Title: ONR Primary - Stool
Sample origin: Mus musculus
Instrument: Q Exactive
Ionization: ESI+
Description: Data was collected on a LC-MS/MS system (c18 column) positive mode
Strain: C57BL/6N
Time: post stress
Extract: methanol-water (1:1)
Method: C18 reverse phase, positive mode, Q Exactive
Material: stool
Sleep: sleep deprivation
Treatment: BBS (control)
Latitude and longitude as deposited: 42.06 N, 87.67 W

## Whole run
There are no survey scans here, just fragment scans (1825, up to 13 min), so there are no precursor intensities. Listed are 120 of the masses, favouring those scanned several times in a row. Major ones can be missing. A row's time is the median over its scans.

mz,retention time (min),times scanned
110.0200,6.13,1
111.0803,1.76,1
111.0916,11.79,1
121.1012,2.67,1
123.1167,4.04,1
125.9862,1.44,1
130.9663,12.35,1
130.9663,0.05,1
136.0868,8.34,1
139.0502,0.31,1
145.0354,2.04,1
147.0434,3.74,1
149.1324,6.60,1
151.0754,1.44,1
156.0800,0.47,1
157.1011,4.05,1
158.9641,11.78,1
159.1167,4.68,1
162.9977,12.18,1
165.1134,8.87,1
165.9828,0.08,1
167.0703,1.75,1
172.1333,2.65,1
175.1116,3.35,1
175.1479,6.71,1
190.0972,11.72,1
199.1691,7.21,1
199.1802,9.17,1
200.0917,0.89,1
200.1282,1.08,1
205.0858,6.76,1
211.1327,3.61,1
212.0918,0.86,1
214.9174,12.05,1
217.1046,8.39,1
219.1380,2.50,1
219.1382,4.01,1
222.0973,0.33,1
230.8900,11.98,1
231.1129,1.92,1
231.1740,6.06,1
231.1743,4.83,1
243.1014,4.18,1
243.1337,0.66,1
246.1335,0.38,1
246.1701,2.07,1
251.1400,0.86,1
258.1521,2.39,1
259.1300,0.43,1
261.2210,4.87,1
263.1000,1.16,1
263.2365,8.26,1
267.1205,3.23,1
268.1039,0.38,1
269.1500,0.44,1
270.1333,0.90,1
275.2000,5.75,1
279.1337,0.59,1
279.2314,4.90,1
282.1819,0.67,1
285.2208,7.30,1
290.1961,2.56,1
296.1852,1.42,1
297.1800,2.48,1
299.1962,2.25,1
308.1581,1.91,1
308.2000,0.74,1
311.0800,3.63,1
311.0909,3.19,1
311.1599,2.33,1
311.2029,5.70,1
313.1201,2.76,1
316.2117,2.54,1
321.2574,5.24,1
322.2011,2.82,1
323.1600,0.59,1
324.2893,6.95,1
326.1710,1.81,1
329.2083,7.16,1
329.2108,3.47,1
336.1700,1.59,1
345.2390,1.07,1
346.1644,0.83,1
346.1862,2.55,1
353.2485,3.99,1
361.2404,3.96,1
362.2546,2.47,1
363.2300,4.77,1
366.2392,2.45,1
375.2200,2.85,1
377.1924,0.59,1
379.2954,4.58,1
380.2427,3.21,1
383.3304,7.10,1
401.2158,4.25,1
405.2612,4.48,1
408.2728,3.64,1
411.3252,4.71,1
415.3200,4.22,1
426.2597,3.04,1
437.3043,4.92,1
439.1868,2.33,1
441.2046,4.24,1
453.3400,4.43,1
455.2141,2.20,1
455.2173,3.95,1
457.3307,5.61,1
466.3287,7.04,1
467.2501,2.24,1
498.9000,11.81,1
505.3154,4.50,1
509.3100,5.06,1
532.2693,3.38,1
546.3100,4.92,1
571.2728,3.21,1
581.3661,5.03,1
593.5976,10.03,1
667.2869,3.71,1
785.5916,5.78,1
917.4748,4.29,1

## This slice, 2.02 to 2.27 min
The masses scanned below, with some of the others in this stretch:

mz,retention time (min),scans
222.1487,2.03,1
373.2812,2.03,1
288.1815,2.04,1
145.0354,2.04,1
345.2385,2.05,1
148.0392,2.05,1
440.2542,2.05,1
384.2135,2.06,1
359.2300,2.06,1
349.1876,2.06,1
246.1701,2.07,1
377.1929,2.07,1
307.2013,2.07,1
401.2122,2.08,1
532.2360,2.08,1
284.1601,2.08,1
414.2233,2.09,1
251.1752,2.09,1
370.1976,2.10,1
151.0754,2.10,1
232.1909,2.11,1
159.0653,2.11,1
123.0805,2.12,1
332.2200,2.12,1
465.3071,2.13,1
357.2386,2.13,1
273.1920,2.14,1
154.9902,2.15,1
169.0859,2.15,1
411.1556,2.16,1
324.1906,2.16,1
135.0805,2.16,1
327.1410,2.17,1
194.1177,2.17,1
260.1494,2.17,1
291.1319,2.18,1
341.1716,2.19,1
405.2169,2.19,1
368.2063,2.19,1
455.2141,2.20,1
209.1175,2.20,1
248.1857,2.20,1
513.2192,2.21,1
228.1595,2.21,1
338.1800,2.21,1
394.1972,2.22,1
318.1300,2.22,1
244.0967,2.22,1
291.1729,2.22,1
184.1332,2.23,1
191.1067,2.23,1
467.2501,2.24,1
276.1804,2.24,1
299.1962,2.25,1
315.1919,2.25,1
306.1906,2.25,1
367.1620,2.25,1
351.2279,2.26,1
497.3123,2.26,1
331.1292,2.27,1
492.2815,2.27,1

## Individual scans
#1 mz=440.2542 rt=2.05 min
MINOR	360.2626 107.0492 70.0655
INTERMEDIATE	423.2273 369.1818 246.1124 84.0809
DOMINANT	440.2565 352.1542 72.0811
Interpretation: Level 4: C25H34N3O4+.
Peak formulas, by exact mass:
- 70.0655 = C4H8N+
- 72.0811 = C4H10N+
- 84.0809 = C5H10N+
- 107.0492 = C7H7O+
- 246.1124 = C14H16NO3+
- 352.1542 = C21H22NO4+
- 369.1818 = C21H25N2O4+
- 423.2273 = C25H31N2O4+
- 440.2565 = precursor

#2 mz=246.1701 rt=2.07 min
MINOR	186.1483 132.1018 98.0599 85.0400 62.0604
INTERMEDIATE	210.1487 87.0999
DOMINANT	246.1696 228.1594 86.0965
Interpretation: Ion formula C12H24NO4+; adduct and structure open.
Peak formulas, by exact mass:
- 62.0604 = C2H8NO+
- 86.0965 = C5H12N+
- 98.0599 = C5H8NO+
- 132.1018 = C6H14NO2+
- 186.1483 = C10H20NO2+
- 210.1487 = C12H20NO2+
- 228.1594 = C12H22NO3+
- 246.1696 = precursor

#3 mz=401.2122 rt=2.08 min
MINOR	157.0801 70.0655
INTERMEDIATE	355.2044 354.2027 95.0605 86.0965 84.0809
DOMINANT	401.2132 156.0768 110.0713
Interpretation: By mass alone: 156.0768 C6H10N3O2+, 110.0713 C5H8N3+, 95.0605 C5H7N2+, 86.0965 C5H12N+, 84.0809 C5H10N+, 70.0655 C4H8N+. Possible markers: 110.0713 (histidine immonium), 86.0965 (leucine or isoleucine immonium).

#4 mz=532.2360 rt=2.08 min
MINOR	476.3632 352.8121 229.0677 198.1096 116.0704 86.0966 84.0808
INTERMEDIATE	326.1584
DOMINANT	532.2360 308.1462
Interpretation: By mass alone: 116.0704 C5H10NO2+, 84.0808 C5H10N+. Tentative formulas, best first: C22H39NNaO12+ 0.34.

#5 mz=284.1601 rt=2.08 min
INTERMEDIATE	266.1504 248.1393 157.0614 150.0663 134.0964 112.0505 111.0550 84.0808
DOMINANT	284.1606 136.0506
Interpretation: Ion formula C13H22N3O4+; adduct and structure open.
Peak formulas, by exact mass:
- 84.0808 = C5H10N+
- 111.0550 = C5H7N2O+
- 112.0505 = C4H6N3O+
- 134.0964 = C9H12N+
- 136.0506 = C6H6N3O+
- 150.0663 = C7H8N3O+
- 157.0614 = C6H9N2O3+
- 248.1393 = C13H18N3O2+
- 266.1504 = C13H20N3O3+
- 284.1606 = precursor

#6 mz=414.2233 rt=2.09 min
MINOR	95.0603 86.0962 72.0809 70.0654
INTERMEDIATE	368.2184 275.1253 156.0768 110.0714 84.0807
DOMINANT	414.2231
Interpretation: Likely formula C19H31N3O7 ([M+H]+, ion C19H32N3O7+). Class: Carboxylic acids and derivatives. A better scan would help confirm this.
Peak formulas, by exact mass:
- 70.0654 = C4H8N+
- 72.0809 = C4H10N+
- 84.0807 = C5H10N+
- 86.0962 = C5H12N+
- 95.0603 = C5H7N2+
- 110.0714 = C5H8N3+
- 156.0768 = C6H10N3O2+
- 368.2184 = C18H30N3O5+
- 414.2231 = precursor

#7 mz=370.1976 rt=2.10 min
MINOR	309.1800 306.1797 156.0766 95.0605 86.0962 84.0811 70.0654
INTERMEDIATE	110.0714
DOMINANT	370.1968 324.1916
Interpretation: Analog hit: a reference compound | O=C(O)C(Cc1cnc[nH]1)NC1CCCC1 | [M+H]+ | delta +146.0579 | +C6H10O4. 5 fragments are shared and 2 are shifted. Likely C17H27N3O6, observed as [M+H]+. Treat the relationship as a lead only.
Peak formulas, by exact mass:
- 95.0605 = C5H7N2+
- 110.0714 = C5H8N3+
- 156.0766 = C6H10N3O2+
- 324.1916 = C16H26N3O4+
- 370.1968 = precursor

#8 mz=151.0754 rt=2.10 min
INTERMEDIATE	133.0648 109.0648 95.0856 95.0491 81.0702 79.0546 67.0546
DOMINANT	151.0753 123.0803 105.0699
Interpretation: Ion formula C9H11O2+; adduct and structure open.
Peak formulas, by exact mass:
- 67.0546 = C5H7+
- 79.0546 = C6H7+
- 81.0702 = C6H9+
- 95.0491 = C6H7O+
- 95.0856 = C7H11+
- 105.0699 = C8H9+
- 109.0648 = C7H9O+
- 123.0803 = C8H11O+
- 133.0648 = C9H9O+
- 151.0753 = precursor

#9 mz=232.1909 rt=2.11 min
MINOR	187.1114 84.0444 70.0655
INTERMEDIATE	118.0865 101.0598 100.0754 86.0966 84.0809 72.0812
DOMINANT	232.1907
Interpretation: Ion formula C12H26NO3+; adduct and structure open. A better scan would help confirm this.
Peak formulas, by exact mass:
- 70.0655 = C4H8N+
- 72.0812 = C4H10N+
- 84.0444 = C4H6NO+
- 84.0809 = C5H10N+
- 86.0966 = C5H12N+
- 100.0754 = C5H10NO+
- 101.0598 = C5H9O2+
- 118.0865 = C5H12NO2+
- 232.1907 = precursor

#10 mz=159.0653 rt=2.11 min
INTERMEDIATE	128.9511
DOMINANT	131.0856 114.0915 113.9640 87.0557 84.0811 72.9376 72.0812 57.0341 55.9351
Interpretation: By mass alone: 87.0557 C3H7N2O+, 57.0341 C3H5O+.

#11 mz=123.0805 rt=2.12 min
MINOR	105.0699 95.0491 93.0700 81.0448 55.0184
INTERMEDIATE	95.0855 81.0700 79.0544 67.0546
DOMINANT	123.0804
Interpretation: Ion formula C8H11O+; adduct and structure open.
Peak formulas, by exact mass:
- 55.0184 = C3H3O+
- 67.0546 = C5H7+
- 79.0544 = C6H7+
- 81.0700 = C6H9+
- 93.0700 = C7H9+
- 95.0491 = C6H7O+
- 95.0855 = C7H11+
- 105.0699 = C8H9+
- 123.0804 = precursor

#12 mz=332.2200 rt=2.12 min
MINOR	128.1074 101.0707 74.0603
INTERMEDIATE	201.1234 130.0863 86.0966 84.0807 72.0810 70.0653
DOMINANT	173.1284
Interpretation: Likely formula C15H29N3O5 ([M+H]+, ion C15H30N3O5+).
Peak formulas, by exact mass:
- 70.0653 = C4H8N+
- 72.0810 = C4H10N+
- 74.0603 = C3H8NO+
- 84.0807 = C5H10N+
- 86.0966 = C5H12N+
- 101.0707 = C4H9N2O+
- 128.1074 = C7H14NO+
- 130.0863 = C6H12NO2+
- 173.1284 = C8H17N2O2+
- 201.1234 = C9H17N2O3+
Chance of each structure for C15H29N3O5 [M+H]+:
- Thr-Val-Leu, CC(C)CC(NC(=O)C(NC(=O)C(N)C(C)O)C(C)C)C(=O)O 20%
- Thr-Val-Ile, CCC(C)C(NC(=O)C(NC(=O)C(N)C(C)O)C(C)C)C(=O)O 14%
- not listed 66%

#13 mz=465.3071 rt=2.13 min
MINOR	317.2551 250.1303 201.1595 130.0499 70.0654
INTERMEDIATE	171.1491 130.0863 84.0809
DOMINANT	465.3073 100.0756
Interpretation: Likely formula C24H40N4O5 ([M+H]+, ion C24H41N4O5+).
Peak formulas, by exact mass:
- 70.0654 = C4H8N+
- 84.0809 = C5H10N+
- 100.0756 = C5H10NO+
- 130.0499 = C5H8NO3+
- 130.0863 = C6H12NO2+
- 171.1491 = C9H19N2O+
- 201.1595 = C10H21N2O2+
- 465.3073 = precursor
Chance of each structure for C24H40N4O5 [M+H]+:
- CC(=O)NCCCNCCCCN(CCCNC(=O)C(C)O)C(=O)CCc1ccc(O)cc1 (in silico) 11%
- not listed 89%

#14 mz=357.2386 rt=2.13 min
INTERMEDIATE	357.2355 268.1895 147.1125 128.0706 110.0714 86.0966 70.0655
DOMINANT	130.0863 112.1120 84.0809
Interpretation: Tentative composition C18H33N2O5+.
Peak formulas, by exact mass:
- 70.0655 = C4H8N+
- 84.0809 = C5H10N+
- 86.0966 = C5H12N+
- 112.1120 = C7H14N+
- 128.0706 = C6H10NO2+
- 130.0863 = C6H12NO2+
- 147.1125 = C6H15N2O2+
- 268.1895 = C15H26NO3+
- 357.2355 = precursor

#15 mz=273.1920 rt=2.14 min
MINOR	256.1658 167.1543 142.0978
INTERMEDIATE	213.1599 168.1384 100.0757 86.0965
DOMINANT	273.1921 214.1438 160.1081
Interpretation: Likely formula C12H24N4O3 ([M+H]+, ion C12H25N4O3+). Class: Carboxylic acids and derivatives.
Peak formulas, by exact mass:
- 86.0965 = C5H12N+
- 100.0757 = C5H10NO+
- 142.0978 = C6H12N3O+
- 160.1081 = C6H14N3O2+
- 167.1543 = C10H19N2+
- 168.1384 = C10H18NO+
- 213.1599 = C11H21N2O2+
- 214.1438 = C11H20NO3+
- 256.1658 = C12H22N3O3+
- 273.1921 = precursor
Chance of each structure for C12H24N4O3 [M+H]+:
- CCC(C)C(NC(=O)CCCCNC(=N)N)C(=O)O (in silico) 18%
- CC(C)CC(NC(=O)CCCCNC(=N)N)C(=O)O (in silico) 4%
- not listed 78%

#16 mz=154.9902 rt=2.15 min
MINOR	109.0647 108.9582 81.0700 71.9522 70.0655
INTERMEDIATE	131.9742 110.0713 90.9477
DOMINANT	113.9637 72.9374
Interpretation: Reads as inorganic or metal-containing ion.

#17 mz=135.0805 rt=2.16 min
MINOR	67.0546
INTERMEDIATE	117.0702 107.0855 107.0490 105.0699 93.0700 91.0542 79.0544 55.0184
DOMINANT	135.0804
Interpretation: Ion formula C9H11O+; adduct and structure open.
Peak formulas, by exact mass:
- 55.0184 = C3H3O+
- 67.0546 = C5H7+
- 79.0544 = C6H7+
- 91.0542 = C7H7+
- 93.0700 = C7H9+
- 105.0699 = C8H9+
- 107.0490 = C7H7O+
- 107.0855 = C8H11+
- 117.0702 = C9H9+
- 135.0804 = precursor

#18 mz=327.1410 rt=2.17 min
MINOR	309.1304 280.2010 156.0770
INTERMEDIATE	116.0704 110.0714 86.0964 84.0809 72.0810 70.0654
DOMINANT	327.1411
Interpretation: Precursor loses H2O to 309.1304. Tentative formulas, best first: C12H19N6O5+ 0.83. The first would be C12H18N6O5 as [M+H]+. If C12H19N6O5+: peaks explained: 309.1304 C12H17N6O4+, 156.0770 C6H10N3O2+, 116.0704 C5H10NO2+, 110.0714 C5H8N3+, 86.0964 C5H12N+, 84.0809 C5H10N+, 72.0810 C4H10N+, 70.0654 C4H8N+.

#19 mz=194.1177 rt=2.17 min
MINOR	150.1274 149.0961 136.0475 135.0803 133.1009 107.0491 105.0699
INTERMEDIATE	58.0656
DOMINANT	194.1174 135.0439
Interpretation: [M]+ of C11H16NO2; a weak lead is (4-carboxyphenyl)methyl-trimethylazanium, C[N+](C)(C)Cc1ccc(C(=O)O)cc1 or something close to it.
Peak formulas, by exact mass:
- 58.0656 = C3H8N+
- 107.0491 = C7H7O+
- 133.1009 = C10H13+
- 135.0439 = C8H7O2+
- 149.0961 = C10H13O+
- 150.1274 = C10H16N+
- 194.1174 = precursor
Chance of each structure for C11H16NO2 [M]+:
- (4-carboxyphenyl)methyl-trimethylazanium, C[N+](C)(C)Cc1ccc(C(=O)O)cc1 48%
- (3-carboxyphenyl)methyl-trimethylazanium, C[N+](C)(C)Cc1cccc(C(=O)O)c1 6%
- not listed 46%

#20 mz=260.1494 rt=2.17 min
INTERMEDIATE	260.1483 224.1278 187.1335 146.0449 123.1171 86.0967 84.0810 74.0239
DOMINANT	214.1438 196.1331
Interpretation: Likely formula C12H21NO5 ([M+H]+, ion C12H22NO5+).
Peak formulas, by exact mass:
- 74.0239 = C2H4NO2+
- 84.0810 = C5H10N+
- 86.0967 = C5H12N+
- 123.1171 = C9H15+
- 146.0449 = C5H8NO4+
- 187.1335 = C10H19O3+
- 196.1331 = C11H18NO2+
- 214.1438 = C11H20NO3+
- 224.1278 = C12H18NO3+
- 260.1483 = precursor

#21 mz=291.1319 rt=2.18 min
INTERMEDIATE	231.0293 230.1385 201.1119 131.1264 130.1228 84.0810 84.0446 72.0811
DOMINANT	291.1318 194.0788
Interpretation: Tentative composition C13H20N2NaO4+.
Peak formulas, by exact mass:
- 72.0811 = C4H10N+
- 84.0446 = C4H6NO+
- 84.0810 = C5H10N+
- 130.1228 = C7H16NO+
- 194.0788 = C8H13NNaO3+
- 201.1119 = C10H17O4+
- 291.1318 = precursor
Chance of each structure for C13H20N2O4 [M+Na]+:
- CC(=O)N1CCCC(C(=O)N2CCCC2C(=O)O)C1 21%
- CC(=O)N1CCC(C(=O)N2CCCC2C(=O)O)CC1 6%
- not listed 73%

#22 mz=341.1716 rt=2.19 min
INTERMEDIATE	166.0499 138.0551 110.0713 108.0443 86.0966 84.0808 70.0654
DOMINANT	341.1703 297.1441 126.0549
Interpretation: Tentative composition C16H25N2O6+. A better scan would help confirm this.
Peak formulas, by exact mass:
- 70.0654 = C4H8N+
- 84.0808 = C5H10N+
- 86.0966 = C5H12N+
- 108.0443 = C6H6NO+
- 126.0549 = C6H8NO2+
- 138.0551 = C7H8NO2+
- 166.0499 = C8H8NO3+
- 297.1441 = C14H21N2O5+
- 341.1703 = precursor
Chance of each structure for C16H24N2O6 [M+H]+:
- Miridesap, O=C(O)C1CCCN1C(=O)CCCCC(=O)N1CCCC1C(=O)O 41%
- not listed 59%

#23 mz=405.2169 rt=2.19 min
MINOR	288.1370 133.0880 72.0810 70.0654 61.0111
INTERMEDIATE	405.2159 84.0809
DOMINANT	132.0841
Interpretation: By mass alone: 84.0809 C5H10N+. Possible markers: 84.0809 (lysine or pipecolate immonium). Tentative formulas, best first: C17H33N4O5S+ 0.13.

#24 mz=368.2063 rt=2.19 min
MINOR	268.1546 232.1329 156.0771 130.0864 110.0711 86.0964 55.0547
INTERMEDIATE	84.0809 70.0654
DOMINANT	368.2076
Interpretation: Tentative composition C19H30NO6+. This ion alone may not settle the call.
Peak formulas, by exact mass:
- 55.0547 = C4H7+
- 70.0654 = C4H8N+
- 84.0809 = C5H10N+
- 86.0964 = C5H12N+
- 130.0864 = C6H12NO2+
- 232.1329 = C14H18NO2+
- 268.1546 = C14H22NO4+
- 368.2076 = precursor

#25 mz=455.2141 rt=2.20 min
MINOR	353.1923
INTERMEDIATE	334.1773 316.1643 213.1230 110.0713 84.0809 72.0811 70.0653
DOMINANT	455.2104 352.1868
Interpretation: By mass alone: 110.0713 C5H8N3+, 84.0809 C5H10N+, 72.0811 C4H10N+, 70.0653 C4H8N+. Possible markers: 110.0713 (histidine immonium), 70.0653 (proline immonium). Tentative formulas, best first: C20H31N4O8+ 0.15.

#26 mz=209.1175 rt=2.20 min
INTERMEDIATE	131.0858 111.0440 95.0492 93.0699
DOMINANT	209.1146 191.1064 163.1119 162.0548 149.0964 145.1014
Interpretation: Precursor loses H2O to 191.1064, CH2O2 to 163.1119, C2H4O2 to 149.0964, CH2O2 + H2O to 145.1014. By mass alone: 163.1119 C11H15O+, 149.0964 C10H13O+, 145.1014 C11H13+, 131.0858 C10H11+, 111.0440 C6H7O2+, 95.0492 C6H7O+, 93.0699 C7H9+.

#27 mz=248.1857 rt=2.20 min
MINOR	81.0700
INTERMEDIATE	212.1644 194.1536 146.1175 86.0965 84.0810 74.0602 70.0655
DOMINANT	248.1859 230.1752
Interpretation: Likely formula C12H25NO4 ([M+H]+, ion C12H26NO4+).
Peak formulas, by exact mass:
- 70.0655 = C4H8N+
- 74.0602 = C3H8NO+
- 81.0700 = C6H9+
- 84.0810 = C5H10N+
- 86.0965 = C5H12N+
- 146.1175 = C7H16NO2+
- 194.1536 = C12H20NO+
- 212.1644 = C12H22NO2+
- 230.1752 = C12H24NO3+
- 248.1859 = precursor

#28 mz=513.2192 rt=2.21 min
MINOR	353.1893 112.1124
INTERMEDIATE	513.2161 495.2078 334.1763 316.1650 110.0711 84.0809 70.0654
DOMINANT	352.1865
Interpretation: Precursor loses H2O to 495.2078. By mass alone: 110.0711 C5H8N3+, 84.0809 C5H10N+, 70.0654 C4H8N+. Tentative formulas, best first: C23H37N4O5S2+ 0.21.

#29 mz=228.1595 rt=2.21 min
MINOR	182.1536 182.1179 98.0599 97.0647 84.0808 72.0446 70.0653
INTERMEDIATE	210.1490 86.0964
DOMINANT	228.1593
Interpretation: Ion formula C12H22NO3+; adduct and structure open.
Peak formulas, by exact mass:
- 70.0653 = C4H8N+
- 72.0446 = C3H6NO+
- 84.0808 = C5H10N+
- 86.0964 = C5H12N+
- 97.0647 = C6H9O+
- 98.0599 = C5H8NO+
- 182.1179 = C10H16NO2+
- 182.1536 = C11H20NO+
- 210.1490 = C12H20NO2+
- 228.1593 = precursor

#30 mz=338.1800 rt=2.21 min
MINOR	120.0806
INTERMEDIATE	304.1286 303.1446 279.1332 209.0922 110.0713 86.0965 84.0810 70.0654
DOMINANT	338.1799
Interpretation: By mass alone: 120.0806 C8H10N+, 110.0713 C5H8N3+, 86.0965 C5H12N+, 84.0810 C5H10N+, 70.0654 C4H8N+. Possible markers: 120.0806 (phenylalanine immonium), 110.0713 (histidine immonium), 86.0965 (leucine or isoleucine immonium).

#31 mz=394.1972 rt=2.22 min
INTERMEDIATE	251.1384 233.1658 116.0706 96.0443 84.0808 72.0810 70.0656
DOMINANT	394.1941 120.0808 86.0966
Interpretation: By mass alone: 120.0808 C8H10N+, 116.0706 C5H10NO2+, 96.0443 C5H6NO+, 86.0966 C5H12N+, 84.0808 C5H10N+, 72.0810 C4H10N+, 70.0656 C4H8N+. Possible markers: 120.0808 (phenylalanine immonium), 86.0966 (leucine or isoleucine immonium), 84.0808 (lysine or pipecolate immonium). Tentative formulas, best first: C19H28N3O6+ 0.47.

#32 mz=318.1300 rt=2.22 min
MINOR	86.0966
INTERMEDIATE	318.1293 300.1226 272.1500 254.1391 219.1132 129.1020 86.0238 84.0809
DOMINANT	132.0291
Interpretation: By mass alone: 86.0966 C5H12N+, 86.0238 C3H4NO2+, 84.0809 C5H10N+. Possible markers: 84.0809 (lysine or pipecolate immonium).

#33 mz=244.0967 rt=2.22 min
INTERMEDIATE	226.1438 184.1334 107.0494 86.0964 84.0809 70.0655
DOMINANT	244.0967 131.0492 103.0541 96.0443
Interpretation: Ion formula C14H14NO3+; adduct and structure open.
Peak formulas, by exact mass:
- 70.0655 = C4H8N+
- 96.0443 = C5H6NO+
- 103.0541 = C8H7+
- 107.0494 = C7H7O+
- 131.0492 = C9H7O+
- 244.0967 = precursor

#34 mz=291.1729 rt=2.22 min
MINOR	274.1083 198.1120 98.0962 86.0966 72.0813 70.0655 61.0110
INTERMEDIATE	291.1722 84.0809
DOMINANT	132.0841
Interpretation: Likely formula C13H26N2O3S ([M+H]+, ion C13H27N2O3S+). Class: Carboxylic acids and derivatives.
Peak formulas, by exact mass:
- 70.0655 = C4H8N+
- 84.0809 = C5H10N+
- 132.0841 = C6H14NS+
- 291.1722 = precursor

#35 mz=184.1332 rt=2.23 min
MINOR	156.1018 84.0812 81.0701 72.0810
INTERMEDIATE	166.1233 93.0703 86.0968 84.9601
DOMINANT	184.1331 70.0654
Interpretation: Ion formula C10H18NO2+; adduct and structure open.
Peak formulas, by exact mass:
- 70.0654 = C4H8N+
- 72.0810 = C4H10N+
- 81.0701 = C6H9+
- 84.0812 = C5H10N+
- 86.0968 = C5H12N+
- 93.0703 = C7H9+
- 156.1018 = C8H14NO2+
- 166.1233 = C10H16NO+
- 184.1331 = precursor

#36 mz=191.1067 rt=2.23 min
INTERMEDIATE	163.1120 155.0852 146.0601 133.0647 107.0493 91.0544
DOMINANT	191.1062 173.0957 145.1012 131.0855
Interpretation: Ion formula C12H15O2+; adduct and structure open. Possibly formed in the source.
Peak formulas, by exact mass:
- 91.0544 = C7H7+
- 107.0493 = C7H7O+
- 131.0855 = C10H11+
- 133.0647 = C9H9O+
- 145.1012 = C11H13+
- 155.0852 = C12H11+
- 163.1120 = C11H15O+
- 173.0957 = C12H13O+
- 191.1062 = precursor

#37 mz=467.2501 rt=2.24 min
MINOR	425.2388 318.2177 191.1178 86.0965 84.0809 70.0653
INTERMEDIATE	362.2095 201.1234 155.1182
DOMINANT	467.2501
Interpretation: Likely formula C22H34N4O7 ([M+H]+, ion C22H35N4O7+). A better scan would help confirm this.
Peak formulas, by exact mass:
- 70.0653 = C4H8N+
- 84.0809 = C5H10N+
- 86.0965 = C5H12N+
- 155.1182 = C8H15N2O+
- 191.1178 = C11H15N2O+
- 201.1234 = C9H17N2O3+
- 318.2177 = C18H28N3O2+
- 425.2388 = C20H33N4O6+
- 467.2501 = precursor

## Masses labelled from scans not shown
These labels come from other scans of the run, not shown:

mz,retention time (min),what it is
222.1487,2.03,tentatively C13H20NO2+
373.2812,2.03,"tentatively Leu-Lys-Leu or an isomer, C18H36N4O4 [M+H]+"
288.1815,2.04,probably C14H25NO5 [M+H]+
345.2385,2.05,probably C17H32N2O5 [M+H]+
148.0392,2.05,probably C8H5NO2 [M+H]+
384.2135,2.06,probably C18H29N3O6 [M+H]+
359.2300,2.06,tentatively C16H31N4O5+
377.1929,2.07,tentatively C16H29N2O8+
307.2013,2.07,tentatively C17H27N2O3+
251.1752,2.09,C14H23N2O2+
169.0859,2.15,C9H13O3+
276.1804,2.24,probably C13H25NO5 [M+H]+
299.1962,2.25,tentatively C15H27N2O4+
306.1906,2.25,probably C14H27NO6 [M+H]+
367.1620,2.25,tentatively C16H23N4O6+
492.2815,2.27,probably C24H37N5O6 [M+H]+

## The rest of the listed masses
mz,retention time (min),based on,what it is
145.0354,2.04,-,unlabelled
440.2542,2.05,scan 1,C25H34N3O4+
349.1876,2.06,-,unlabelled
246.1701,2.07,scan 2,C12H24NO4+
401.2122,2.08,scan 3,unlabelled
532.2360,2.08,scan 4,unlabelled
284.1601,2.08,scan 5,C13H22N3O4+
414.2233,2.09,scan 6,probably C19H31N3O7 [M+H]+
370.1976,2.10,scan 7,probably C17H27N3O6 [M+H]+
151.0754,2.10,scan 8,C9H11O2+
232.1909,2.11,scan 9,probably C12H26NO3+
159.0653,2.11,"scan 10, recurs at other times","unlabelled (perhaps background, or a peak's tail)"
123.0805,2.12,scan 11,C8H11O+
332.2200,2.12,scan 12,probably C15H29N3O5 [M+H]+
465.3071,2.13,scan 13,probably C24H40N4O5 [M+H]+
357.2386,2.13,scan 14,tentatively C18H33N2O5+
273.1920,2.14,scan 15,probably C12H24N4O3 [M+H]+
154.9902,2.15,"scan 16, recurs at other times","probably an inorganic or metal-containing ion (perhaps background, or a peak's tail)"
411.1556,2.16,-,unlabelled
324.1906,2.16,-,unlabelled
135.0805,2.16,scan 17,C9H11O+
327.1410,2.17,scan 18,unlabelled
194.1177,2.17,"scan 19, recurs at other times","tentatively (4-carboxyphenyl)methyl-trimethylazanium or an isomer, C11H16NO2 [M]+, usually a lab contaminant (perhaps background, or a peak's tail)"
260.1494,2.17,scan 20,probably C12H21NO5 [M+H]+
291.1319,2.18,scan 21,tentatively C13H20N2NaO4+
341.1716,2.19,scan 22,tentatively C16H25N2O6+
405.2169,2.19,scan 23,unlabelled
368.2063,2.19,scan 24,tentatively C19H30NO6+
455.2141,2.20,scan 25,unlabelled
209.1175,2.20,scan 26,unlabelled
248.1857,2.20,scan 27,probably C12H25NO4 [M+H]+
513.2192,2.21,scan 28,unlabelled
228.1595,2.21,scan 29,C12H22NO3+
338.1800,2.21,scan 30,unlabelled
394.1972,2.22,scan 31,unlabelled
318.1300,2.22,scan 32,unlabelled
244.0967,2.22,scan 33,C14H14NO3+
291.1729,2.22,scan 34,probably C13H26N2O3S [M+H]+
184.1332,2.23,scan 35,C10H18NO2+
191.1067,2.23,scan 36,C12H15O2+
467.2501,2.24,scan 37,probably C22H34N4O7 [M+H]+
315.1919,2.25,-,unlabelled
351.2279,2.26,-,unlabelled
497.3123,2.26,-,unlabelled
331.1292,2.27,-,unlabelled